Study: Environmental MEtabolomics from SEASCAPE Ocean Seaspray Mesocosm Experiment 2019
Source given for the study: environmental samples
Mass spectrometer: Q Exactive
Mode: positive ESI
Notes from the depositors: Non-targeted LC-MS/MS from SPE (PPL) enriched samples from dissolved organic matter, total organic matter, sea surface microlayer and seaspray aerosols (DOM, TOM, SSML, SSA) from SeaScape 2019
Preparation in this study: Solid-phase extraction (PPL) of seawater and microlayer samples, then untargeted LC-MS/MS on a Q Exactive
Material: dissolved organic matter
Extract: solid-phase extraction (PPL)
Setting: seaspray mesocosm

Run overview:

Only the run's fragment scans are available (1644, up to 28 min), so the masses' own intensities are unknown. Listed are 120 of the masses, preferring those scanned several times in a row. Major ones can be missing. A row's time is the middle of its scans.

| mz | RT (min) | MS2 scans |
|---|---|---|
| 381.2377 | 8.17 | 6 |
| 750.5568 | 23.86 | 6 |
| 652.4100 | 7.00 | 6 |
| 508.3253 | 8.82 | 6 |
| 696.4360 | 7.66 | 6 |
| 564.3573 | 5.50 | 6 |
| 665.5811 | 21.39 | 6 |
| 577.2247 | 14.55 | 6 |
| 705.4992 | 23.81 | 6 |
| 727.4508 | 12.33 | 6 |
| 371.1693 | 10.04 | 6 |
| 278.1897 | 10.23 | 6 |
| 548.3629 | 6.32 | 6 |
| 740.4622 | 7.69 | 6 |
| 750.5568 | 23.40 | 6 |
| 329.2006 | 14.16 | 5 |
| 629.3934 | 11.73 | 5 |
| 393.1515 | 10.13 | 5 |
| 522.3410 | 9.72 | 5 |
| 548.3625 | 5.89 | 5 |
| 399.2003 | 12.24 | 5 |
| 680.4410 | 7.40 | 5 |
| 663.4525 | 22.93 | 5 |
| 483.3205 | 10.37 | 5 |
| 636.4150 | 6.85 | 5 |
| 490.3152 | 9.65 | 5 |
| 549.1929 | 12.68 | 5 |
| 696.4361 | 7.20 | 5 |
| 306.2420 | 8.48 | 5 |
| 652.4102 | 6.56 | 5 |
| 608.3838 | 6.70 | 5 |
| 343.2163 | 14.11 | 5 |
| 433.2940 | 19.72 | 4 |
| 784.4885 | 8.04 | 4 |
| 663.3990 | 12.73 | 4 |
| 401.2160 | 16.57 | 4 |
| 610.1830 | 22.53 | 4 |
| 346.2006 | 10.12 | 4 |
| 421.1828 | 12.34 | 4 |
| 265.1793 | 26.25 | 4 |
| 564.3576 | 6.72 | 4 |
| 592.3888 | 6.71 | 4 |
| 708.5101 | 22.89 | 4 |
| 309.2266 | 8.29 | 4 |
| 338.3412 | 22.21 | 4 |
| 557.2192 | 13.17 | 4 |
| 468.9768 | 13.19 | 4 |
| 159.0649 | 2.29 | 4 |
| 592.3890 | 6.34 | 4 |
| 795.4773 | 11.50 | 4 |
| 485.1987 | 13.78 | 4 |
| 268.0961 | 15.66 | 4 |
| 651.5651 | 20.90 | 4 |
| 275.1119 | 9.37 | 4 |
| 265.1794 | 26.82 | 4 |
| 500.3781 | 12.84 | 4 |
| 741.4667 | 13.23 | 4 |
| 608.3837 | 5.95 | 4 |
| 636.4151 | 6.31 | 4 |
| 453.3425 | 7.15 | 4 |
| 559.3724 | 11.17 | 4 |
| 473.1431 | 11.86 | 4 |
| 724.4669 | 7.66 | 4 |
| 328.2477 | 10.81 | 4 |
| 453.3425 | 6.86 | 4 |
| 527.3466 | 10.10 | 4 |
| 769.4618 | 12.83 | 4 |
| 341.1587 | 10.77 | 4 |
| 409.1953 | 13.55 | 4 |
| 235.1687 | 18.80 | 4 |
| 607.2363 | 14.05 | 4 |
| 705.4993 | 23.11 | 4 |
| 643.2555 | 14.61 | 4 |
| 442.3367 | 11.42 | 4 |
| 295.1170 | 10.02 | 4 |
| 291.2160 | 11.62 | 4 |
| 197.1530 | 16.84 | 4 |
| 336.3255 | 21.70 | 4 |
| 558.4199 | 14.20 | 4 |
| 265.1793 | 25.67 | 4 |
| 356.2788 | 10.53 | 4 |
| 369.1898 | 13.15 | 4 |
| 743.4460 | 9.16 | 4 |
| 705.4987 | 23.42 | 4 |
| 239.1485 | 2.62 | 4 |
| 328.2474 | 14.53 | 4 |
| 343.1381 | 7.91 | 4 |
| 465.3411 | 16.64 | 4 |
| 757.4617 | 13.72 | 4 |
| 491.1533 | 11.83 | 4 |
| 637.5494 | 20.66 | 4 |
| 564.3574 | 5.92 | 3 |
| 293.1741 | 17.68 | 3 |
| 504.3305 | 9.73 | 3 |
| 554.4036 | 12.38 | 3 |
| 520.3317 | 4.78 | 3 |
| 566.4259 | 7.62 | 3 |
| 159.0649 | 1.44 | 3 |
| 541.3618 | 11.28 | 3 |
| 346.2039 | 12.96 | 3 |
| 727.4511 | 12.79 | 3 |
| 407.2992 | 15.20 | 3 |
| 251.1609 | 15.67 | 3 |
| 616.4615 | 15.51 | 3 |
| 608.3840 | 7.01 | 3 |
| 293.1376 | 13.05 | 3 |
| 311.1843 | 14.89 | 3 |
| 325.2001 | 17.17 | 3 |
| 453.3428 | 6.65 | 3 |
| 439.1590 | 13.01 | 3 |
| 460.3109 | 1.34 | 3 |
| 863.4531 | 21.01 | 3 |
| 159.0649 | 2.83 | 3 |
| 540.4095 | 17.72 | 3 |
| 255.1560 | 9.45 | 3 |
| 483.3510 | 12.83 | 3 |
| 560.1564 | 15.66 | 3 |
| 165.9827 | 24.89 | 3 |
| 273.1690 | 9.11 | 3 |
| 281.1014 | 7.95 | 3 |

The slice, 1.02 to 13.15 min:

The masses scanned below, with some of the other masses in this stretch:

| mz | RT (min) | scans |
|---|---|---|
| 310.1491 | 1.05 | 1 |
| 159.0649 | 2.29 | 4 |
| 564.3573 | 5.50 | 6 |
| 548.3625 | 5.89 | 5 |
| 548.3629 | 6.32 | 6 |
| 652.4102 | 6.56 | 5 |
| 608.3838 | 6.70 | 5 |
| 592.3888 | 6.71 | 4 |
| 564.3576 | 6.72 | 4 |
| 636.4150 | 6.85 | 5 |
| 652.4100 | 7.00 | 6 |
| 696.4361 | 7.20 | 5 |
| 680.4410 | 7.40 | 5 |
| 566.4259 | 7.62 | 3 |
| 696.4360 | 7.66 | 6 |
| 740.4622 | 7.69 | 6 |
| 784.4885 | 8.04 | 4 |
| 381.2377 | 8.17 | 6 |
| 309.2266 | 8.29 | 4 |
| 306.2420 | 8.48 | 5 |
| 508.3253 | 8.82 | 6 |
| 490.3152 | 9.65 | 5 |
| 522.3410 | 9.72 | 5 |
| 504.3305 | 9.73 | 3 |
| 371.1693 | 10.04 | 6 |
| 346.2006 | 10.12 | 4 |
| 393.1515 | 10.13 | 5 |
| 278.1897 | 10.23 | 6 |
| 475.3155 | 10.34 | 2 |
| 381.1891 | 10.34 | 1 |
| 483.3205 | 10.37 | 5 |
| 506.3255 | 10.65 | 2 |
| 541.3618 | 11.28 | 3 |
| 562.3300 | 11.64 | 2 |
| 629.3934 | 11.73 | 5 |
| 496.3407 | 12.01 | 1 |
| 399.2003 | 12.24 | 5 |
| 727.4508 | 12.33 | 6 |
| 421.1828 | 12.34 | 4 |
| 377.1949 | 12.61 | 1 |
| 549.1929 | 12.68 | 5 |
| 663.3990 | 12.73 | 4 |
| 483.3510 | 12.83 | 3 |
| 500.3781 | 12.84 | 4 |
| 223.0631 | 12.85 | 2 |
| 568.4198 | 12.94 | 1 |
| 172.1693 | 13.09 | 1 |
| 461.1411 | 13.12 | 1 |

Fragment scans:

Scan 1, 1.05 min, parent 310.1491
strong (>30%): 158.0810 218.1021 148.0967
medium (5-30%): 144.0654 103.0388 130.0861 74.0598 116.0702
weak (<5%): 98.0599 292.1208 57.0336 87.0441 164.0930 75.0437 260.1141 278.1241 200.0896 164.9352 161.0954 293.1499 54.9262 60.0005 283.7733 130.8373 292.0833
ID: C12H24NO8+; most likely C12H23NO8 as [M+H]+. No structure assigned. (p = 0.91).
Fragment ions:
- 74.0598 C3H8NO+
- 98.0599 C5H8NO+
- 103.0388 C4H7O3+
- 116.0702 C5H10NO2+
- 130.0861 C6H12NO2+
- 144.0654 C6H10NO3+
- 148.0967 C6H14NO3+
- 158.0810 C7H12NO3+
- 218.1021 C9H16NO5+
Ranked candidates for C12H23NO8 [M+H]+:
- COC1OC(CC2(CO)NCC(O)C2O)C(O)C(O)C1O 0.07
- COC1OC(CN2CC(O)C(O)C2CO)C(O)C(O)C1O 0.05
- not listed 0.88

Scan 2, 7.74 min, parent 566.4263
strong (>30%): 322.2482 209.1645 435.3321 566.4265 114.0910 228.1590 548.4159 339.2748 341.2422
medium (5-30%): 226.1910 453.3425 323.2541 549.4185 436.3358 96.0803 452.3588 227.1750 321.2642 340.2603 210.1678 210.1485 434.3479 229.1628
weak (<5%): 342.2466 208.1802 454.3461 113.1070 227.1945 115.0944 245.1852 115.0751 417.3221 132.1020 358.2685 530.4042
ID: Tentative composition C30H56N5O5+. (p = 0.64).
Fragment ions:
- 96.0803 C6H10N+
- 114.0910 C6H12NO+
- 208.1802 C12H22N3+
- 209.1645 C12H21N2O+
- 210.1485 C12H20NO2+
- 226.1910 C12H24N3O+
- 227.1750 C12H23N2O2+
- 228.1590 C12H22NO3+
- 321.2642 C18H33N4O+
- 322.2482 C18H32N3O2+
- 339.2748 C18H35N4O2+
- 341.2422 C18H33N2O4+
- 434.3479 C24H44N5O2+
- 435.3321 C24H43N4O3+
- 452.3588 C24H46N5O3+
- 453.3425 C24H45N4O4+
- 548.4159 C30H54N5O4+
- 566.4265 C30H56N5O5+ precursor
Ranked candidates for C30H55N5O5 [M+H]+:
- O=C1CCCCCNC(=O)CCCCCNC(=O)CCCCCNC(=O)CCCCCNC(=O)CCCCCN1 0.11
- N#CCCCCCNC(=O)CCCCCNC(=O)CCCCCNC(=O)CCCCCNC(=O)CCCCCO (in silico) 0.07
- not listed 0.82

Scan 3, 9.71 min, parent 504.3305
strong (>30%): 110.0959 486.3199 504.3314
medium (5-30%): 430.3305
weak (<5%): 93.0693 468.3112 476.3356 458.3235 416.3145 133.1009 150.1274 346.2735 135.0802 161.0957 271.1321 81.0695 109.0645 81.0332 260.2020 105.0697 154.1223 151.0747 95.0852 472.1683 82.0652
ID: Ion formula C29H46NO6+; adduct and structure open. (p = 0.99).
Fragment ions:
- 110.0959 C7H12N+
- 430.3305 C27H44NO3+
- 486.3199 C29H44NO5+
- 504.3314 C29H46NO6+ precursor

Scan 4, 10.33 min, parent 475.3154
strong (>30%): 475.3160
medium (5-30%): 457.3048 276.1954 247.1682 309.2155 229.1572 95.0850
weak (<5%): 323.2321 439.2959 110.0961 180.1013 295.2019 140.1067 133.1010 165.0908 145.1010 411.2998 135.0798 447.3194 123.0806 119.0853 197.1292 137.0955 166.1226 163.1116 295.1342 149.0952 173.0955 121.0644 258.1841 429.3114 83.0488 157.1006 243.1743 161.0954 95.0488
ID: Ion formula C27H43N2O5+; adduct and structure open. (p = 0.96).
Fragment ions:
- 83.0488 C5H7O+
- 95.0488 C6H7O+
- 95.0850 C7H11+
- 110.0961 C7H12N+
- 119.0853 C9H11+
- 121.0644 C8H9O+
- 123.0806 C8H11O+
- 133.1010 C10H13+
- 135.0798 C9H11O+
- 137.0955 C9H13O+
- 140.1067 C8H14NO+
- 145.1010 C11H13+
- 149.0952 C10H13O+
- 157.1006 C12H13+
- 161.0954 C11H13O+
- 163.1116 C11H15O+
- 165.0908 C10H13O2+
- 166.1226 C10H16NO+
- 173.0955 C12H13O+
- 180.1013 C10H14NO2+
- 229.1572 C16H21O+
- 243.1743 C17H23O+
- 247.1682 C16H23O2+
- 258.1841 C17H24NO+
- 276.1954 C17H26NO2+
- 323.2321 C18H31N2O3+
- 411.2998 C26H39N2O2+
- 429.3114 C26H41N2O3+
- 447.3194 C26H43N2O4+
- 457.3048 C27H41N2O4+
- 475.3160 C27H43N2O5+ precursor

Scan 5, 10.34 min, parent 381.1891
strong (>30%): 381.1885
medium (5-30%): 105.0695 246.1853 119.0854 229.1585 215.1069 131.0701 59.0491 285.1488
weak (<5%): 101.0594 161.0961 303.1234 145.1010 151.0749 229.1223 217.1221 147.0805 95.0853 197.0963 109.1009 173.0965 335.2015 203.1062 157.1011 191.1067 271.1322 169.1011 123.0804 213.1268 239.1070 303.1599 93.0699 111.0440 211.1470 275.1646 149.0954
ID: Small ions: 169.1011 C13H13+, 157.1011 C12H13+, 149.0954 C10H13O+, 145.1010 C11H13+, 131.0701 C6H11O3+, 123.0804 C8H11O+, 119.0854 C9H11+, 111.0440 C6H7O2+, 109.1009 C8H13+, 105.0695 C8H9+, 101.0594 C5H9O2+, 95.0853 C7H11+, 93.0699 C7H9+, 59.0491 C3H7O+. Formula: undetermined. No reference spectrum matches.

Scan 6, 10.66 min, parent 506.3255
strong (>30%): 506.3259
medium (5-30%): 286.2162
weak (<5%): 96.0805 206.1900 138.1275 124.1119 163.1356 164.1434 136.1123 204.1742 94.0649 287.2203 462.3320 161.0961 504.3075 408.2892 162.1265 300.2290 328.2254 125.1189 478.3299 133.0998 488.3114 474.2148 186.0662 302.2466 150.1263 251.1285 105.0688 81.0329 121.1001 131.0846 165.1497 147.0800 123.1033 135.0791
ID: Precursor ion composition C32H44NO4+; no structure assigned.
Fragment ions:
- 81.0329 C5H5O+
- 94.0649 C6H8N+
- 96.0805 C6H10N+
- 105.0688 C8H9+
- 121.1001 C9H13+
- 124.1119 C8H14N+
- 136.1123 C9H14N+
- 138.1275 C9H16N+
- 150.1263 C10H16N+
- 161.0961 C11H13O+
- 162.1265 C11H16N+
- 163.1356 C11H17N+•
- 164.1434 C11H18N+
- 204.1742 C14H22N+
- 206.1900 C14H24N+
- 286.2162 C19H28NO+
- 302.2466 C20H32NO+
- 328.2254 C21H30NO2+
- 408.2892 C27H38NO2+
- 478.3299 C31H44NO3+
- 506.3259 C32H44NO4+ precursor

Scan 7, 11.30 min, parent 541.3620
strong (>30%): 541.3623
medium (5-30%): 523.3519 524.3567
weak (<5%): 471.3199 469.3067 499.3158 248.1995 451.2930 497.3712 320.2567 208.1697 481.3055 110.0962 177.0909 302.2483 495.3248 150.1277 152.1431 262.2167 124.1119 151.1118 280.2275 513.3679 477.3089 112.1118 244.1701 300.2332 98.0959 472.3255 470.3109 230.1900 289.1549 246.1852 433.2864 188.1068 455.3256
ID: Tentative composition C32H49N2O5+. (p = 0.81).
Fragment ions:
- 110.0962 C7H12N+
- 150.1277 C10H16N+
- 177.0909 C11H13O2+
- 208.1697 C13H22NO+
- 248.1995 C16H26NO+
- 320.2567 C20H34NO2+
- 451.2930 C28H39N2O3+
- 471.3199 C28H43N2O4+
- 481.3055 C29H41N2O4+
- 497.3712 C31H49N2O3+
- 499.3158 C29H43N2O5+
- 523.3519 C32H47N2O4+
- 541.3623 C32H49N2O5+ precursor

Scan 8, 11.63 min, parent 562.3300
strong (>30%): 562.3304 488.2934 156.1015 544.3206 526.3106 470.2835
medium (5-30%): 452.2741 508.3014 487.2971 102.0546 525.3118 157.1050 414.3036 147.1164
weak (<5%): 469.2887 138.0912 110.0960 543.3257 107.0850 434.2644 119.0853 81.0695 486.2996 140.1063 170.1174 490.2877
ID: The ion is best explained as C38H44NO3+.
Fragment ions:
- 102.0546 C4H8NO2+
- 107.0850 C8H11+
- 110.0960 C7H12N+
- 138.0912 C8H12NO+
- 147.1164 C11H15+
- 156.1015 C8H14NO2+
- 469.2887 C36H37+
- 470.2835 C35H36N+
- 487.2971 C36H39O+
- 488.2934 C35H38NO+
- 526.3106 C38H40NO+
- 544.3206 C38H42NO2+
- 562.3304 C38H44NO3+ precursor

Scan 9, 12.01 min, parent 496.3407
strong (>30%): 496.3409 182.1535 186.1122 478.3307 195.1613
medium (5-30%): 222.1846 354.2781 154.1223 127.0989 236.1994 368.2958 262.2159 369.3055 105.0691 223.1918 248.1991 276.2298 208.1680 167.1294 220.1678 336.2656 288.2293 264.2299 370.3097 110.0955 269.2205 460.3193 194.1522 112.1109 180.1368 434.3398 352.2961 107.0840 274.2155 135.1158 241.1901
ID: Ion formula C31H46NO4+; adduct and structure open. (p = 0.91).
Fragment ions:
- 105.0691 C8H9+
- 110.0955 C7H12N+
- 112.1109 C7H14N+
- 135.1158 C10H15+
- 154.1223 C9H16NO+
- 182.1535 C11H20NO+
- 186.1122 C9H16NO3+
- 222.1846 C14H24NO+
- 236.1994 C15H26NO+
- 262.2159 C17H28NO+
- 274.2155 C18H28NO+
- 354.2781 C24H36NO+
- 370.3097 C25H40NO+
- 434.3398 C30H44NO+
- 460.3193 C31H42NO2+
- 478.3307 C31H44NO3+
- 496.3409 C31H46NO4+ precursor

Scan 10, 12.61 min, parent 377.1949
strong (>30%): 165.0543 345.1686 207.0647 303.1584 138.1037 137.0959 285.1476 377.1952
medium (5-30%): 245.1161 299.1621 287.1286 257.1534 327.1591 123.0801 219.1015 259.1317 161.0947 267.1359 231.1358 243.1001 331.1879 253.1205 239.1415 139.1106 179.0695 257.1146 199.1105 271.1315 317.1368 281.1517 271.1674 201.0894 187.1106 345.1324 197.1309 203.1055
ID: C21H29O6+; most likely C21H28O6 as [M+H]+. No structure assigned. (p = 0.91).
Fragment ions:
- 123.0801 C8H11O+
- 137.0959 C9H13O+
- 139.1106 C9H15O+
- 161.0947 C11H13O+
- 165.0543 C9H9O3+
- 179.0695 C10H11O3+
- 187.1106 C13H15O+
- 199.1105 C14H15O+
- 203.1055 C13H15O2+
- 207.0647 C11H11O4+
- 219.1015 C13H15O3+
- 239.1415 C17H19O+
- 243.1001 C15H15O3+
- 245.1161 C15H17O3+
- 257.1534 C17H21O2+
- 259.1317 C16H19O3+
- 271.1315 C17H19O3+
- 285.1476 C18H21O3+
- 303.1584 C18H23O4+
- 317.1368 C18H21O5+
- 327.1591 C20H23O4+
- 345.1686 C20H25O5+
- 377.1952 C21H29O6+ precursor

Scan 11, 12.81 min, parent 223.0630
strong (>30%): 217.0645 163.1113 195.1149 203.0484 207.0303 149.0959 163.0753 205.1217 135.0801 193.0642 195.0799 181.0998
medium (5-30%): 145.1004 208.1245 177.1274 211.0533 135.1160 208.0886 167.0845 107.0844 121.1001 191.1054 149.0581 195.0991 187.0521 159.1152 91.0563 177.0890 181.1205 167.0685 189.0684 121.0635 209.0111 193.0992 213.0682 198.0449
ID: Small ions: 135.0801 C9H11O+. Formula: undetermined. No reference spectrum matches.

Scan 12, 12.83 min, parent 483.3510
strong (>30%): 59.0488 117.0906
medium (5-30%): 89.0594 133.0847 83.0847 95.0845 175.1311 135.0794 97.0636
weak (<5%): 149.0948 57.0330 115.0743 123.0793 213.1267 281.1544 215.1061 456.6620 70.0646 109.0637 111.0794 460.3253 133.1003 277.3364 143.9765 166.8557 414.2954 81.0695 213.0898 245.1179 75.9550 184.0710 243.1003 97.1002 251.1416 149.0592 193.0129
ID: Tentatively PPG (8), CC(O)COC(C)COC(C)COC(C)COC(C)COC(C)COC(C)COC(C)CO or a related isomer (C24H50O9, [M+H]+). (p = 0.70). Likely class: Organooxygen compounds.
Fragment ions:
- 57.0330 C3H5O+
- 59.0488 C3H7O+
- 83.0847 C6H11+
- 89.0594 C4H9O2+
- 95.0845 C7H11+
- 97.0636 C6H9O+
- 115.0743 C6H11O2+
- 117.0906 C6H13O2+
- 133.0847 C6H13O3+
- 135.0794 C9H11O+
- 149.0948 C10H13O+
Ranked candidates for C24H50O9 [M+H]+:
- PPG (8), CC(O)COC(C)COC(C)COC(C)COC(C)COC(C)COC(C)COC(C)CO 0.43
- CC(O)COC(C)COC(C)COC(C)COCC(C)OCC(C)OCC(C)OCC(C)O 0.05
- OCCCOCCCOCCCOCCCOCCCOCCCOCCCOCCCO 0.04
- CC(O)COCC(C)OC(C)(C)OC(C)COCC(C)OC(C)(C)OC(C)COCC(C)O 0.03
- not listed 0.45

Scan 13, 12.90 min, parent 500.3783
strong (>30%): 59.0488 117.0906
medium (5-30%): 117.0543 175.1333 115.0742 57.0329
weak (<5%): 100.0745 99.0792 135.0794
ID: Elutes with scan 12, and together they fit one molecule, C24H50O9, as [M+H]+ there and [M+NH4]+ here. Likely PPG (8), CC(O)COC(C)COC(C)COC(C)COC(C)COC(C)COC(C)COC(C)CO (C24H50O9, [M+NH4]+). (p = 0.72). Likely class: Organooxygen compounds.
Fragment ions:
- 57.0329 C3H5O+
- 59.0488 C3H7O+
- 115.0742 C6H11O2+
- 117.0543 C5H9O3+
- 117.0906 C6H13O2+
- 175.1333 C9H19O3+
Ranked candidates for C24H50O9 [M+NH4]+:
- PPG (8), CC(O)COC(C)COC(C)COC(C)COC(C)COC(C)COC(C)COC(C)CO 0.72
- CC(O)COC(C)COC(C)COC(C)COCC(C)OCC(C)OCC(C)OCC(C)O 0.06
- not listed 0.22

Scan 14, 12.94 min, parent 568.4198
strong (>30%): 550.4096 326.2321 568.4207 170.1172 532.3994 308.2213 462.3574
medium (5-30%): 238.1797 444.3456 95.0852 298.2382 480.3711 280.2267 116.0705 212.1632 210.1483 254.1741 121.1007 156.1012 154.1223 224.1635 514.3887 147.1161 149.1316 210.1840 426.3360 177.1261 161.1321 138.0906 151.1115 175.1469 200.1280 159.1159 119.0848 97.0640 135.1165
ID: Ion formula C32H58NO7+; adduct and structure open. (p = 0.99).
Fragment ions:
- 95.0852 C7H11+
- 97.0640 C6H9O+
- 116.0705 C5H10NO2+
- 119.0848 C9H11+
- 121.1007 C9H13+
- 135.1165 C10H15+
- 138.0906 C8H12NO+
- 147.1161 C11H15+
- 149.1316 C11H17+
- 151.1115 C10H15O+
- 154.1223 C9H16NO+
- 156.1012 C8H14NO2+
- 159.1159 C12H15+
- 161.1321 C12H17+
- 170.1172 C9H16NO2+
- 175.1469 C13H19+
- 177.1261 C12H17O+
- 200.1280 C10H18NO3+
- 210.1483 C12H20NO2+
- 210.1840 C13H24NO+
- 212.1632 C12H22NO2+
- 224.1635 C13H22NO2+
- 238.1797 C14H24NO2+
- 254.1741 C14H24NO3+
- 280.2267 C17H30NO2+
- 308.2213 C18H30NO3+
- 326.2321 C18H32NO4+
- 462.3574 C28H48NO4+
- 514.3887 C32H52NO4+
- 532.3994 C32H54NO5+
- 550.4096 C32H56NO6+
- 568.4207 C32H58NO7+ precursor

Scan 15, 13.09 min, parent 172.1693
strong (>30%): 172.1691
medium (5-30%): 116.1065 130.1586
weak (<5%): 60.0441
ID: Likely N,N-Dibutylacetamide, CCCCN(CCCC)C(C)=O (C10H21NO, [M+H]+). (p = 0.71).
Fragment ions:
- 60.0441 C2H6NO+
- 116.1065 C6H14NO+ from *N(CCCC)C(C)=O
- 130.1586 C8H20N+
- 172.1691 C10H22NO+ precursor
Ranked candidates for C10H21NO [M+H]+:
- N,N-Dibutylacetamide, CCCCN(CCCC)C(C)=O 0.71
- not listed 0.29

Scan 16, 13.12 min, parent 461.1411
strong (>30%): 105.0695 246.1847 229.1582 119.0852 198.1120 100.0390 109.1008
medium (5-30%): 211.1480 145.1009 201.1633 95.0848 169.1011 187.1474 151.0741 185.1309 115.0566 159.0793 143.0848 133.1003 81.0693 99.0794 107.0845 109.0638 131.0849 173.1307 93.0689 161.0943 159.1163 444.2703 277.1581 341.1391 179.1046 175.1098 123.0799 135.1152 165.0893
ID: Tentative composition C21H26NaO10+. This scan alone may not settle the call. (p = 0.81).
Fragment ions:
- 81.0693 C6H9+
- 93.0689 C7H9+
- 95.0848 C7H11+
- 99.0794 C6H11O+
- 105.0695 C8H9+
- 107.0845 C8H11+
- 109.0638 C7H9O+
- 109.1008 C8H13+
- 119.0852 C9H11+
- 123.0799 C8H11O+
- 131.0849 C10H11+
- 133.1003 C10H13+
- 143.0848 C11H11+
- 145.1009 C11H13+
- 151.0741 C9H11O2+
- 159.0793 C11H11O+
- 159.1163 C12H15+
- 169.1011 C13H13+
- 175.1098 C10H16NaO+
- 179.1046 C9H16NaO2+
- 187.1474 C14H19+
- 201.1633 C15H21+
- 211.1480 C16H19+
- 229.1582 C16H21O+

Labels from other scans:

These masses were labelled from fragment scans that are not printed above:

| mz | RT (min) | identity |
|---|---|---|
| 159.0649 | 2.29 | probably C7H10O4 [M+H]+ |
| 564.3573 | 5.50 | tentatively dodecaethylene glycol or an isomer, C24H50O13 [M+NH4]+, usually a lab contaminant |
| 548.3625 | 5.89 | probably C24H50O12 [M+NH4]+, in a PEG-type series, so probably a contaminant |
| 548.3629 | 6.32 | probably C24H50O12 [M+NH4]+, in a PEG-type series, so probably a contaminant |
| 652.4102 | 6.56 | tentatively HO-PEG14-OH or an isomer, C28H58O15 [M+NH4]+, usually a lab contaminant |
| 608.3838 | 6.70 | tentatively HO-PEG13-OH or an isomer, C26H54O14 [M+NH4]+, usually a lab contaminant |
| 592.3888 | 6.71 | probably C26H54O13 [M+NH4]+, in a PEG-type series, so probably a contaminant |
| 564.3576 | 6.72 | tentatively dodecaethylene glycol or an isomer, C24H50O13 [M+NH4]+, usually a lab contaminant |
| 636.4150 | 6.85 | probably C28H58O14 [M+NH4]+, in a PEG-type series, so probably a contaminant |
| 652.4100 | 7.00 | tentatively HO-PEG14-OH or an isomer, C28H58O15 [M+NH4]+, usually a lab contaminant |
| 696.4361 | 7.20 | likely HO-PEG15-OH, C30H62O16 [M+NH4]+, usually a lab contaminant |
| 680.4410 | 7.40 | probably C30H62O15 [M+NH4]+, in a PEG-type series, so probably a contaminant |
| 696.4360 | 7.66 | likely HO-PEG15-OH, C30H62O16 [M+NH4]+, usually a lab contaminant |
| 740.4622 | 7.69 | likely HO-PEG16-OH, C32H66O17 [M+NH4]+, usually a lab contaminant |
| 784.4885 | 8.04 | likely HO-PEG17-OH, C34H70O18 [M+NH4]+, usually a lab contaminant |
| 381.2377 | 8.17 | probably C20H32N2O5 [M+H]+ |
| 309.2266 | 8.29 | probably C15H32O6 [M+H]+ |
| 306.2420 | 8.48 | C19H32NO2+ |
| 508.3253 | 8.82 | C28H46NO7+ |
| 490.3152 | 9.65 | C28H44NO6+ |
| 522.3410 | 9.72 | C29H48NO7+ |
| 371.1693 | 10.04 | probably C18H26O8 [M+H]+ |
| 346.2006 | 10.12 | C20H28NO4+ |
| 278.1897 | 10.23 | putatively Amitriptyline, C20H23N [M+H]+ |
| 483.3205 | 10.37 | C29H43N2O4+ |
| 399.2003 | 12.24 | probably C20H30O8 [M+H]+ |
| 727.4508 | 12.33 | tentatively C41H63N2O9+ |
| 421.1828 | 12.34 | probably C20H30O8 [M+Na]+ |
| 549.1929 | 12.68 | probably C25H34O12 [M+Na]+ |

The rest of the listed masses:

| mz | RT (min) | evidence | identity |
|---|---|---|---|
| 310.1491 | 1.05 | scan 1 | probably C12H23NO8 [M+H]+ |
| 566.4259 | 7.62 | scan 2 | tentatively C30H56N5O5+ |
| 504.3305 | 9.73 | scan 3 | C29H46NO6+ |
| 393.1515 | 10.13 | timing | probably [M+Na]+ of the molecule that gives 371.1693 (C18H26O8) |
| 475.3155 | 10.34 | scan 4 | C27H43N2O5+ |
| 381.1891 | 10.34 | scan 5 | unknown |
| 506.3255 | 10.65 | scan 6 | C32H44NO4+ |
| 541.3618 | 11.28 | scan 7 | tentatively C32H49N2O5+ |
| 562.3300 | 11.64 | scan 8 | C38H44NO3+ |
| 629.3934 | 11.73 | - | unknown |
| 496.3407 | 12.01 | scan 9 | C31H46NO4+ |
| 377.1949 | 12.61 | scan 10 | probably C21H28O6 [M+H]+ |
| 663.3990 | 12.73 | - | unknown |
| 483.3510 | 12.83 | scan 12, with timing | probably [M+H]+ of the molecule that gives 500.3781 (likely PPG (8)), usually a lab contaminant |
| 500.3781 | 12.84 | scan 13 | likely PPG (8), C24H50O9 [M+NH4]+, usually a lab contaminant |
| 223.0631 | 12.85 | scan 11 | unknown |
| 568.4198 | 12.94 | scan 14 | C32H58NO7+ |
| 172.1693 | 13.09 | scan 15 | likely N,N-Dibutylacetamide, C10H21NO [M+H]+, usually a lab contaminant |
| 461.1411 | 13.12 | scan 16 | tentatively C21H26NaO10+ |

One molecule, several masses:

- At 10.04 min, 2 masses probably come from one molecule, C18H26O8: 371.1693 [M+H]+ and 393.1515 [M+Na]+.
- At 12.84 min, 2 masses probably come from one molecule, likely PPG (8) (C24H50O9), usually a lab contaminant: 500.3781 [M+NH4]+ and 483.3510 [M+H]+.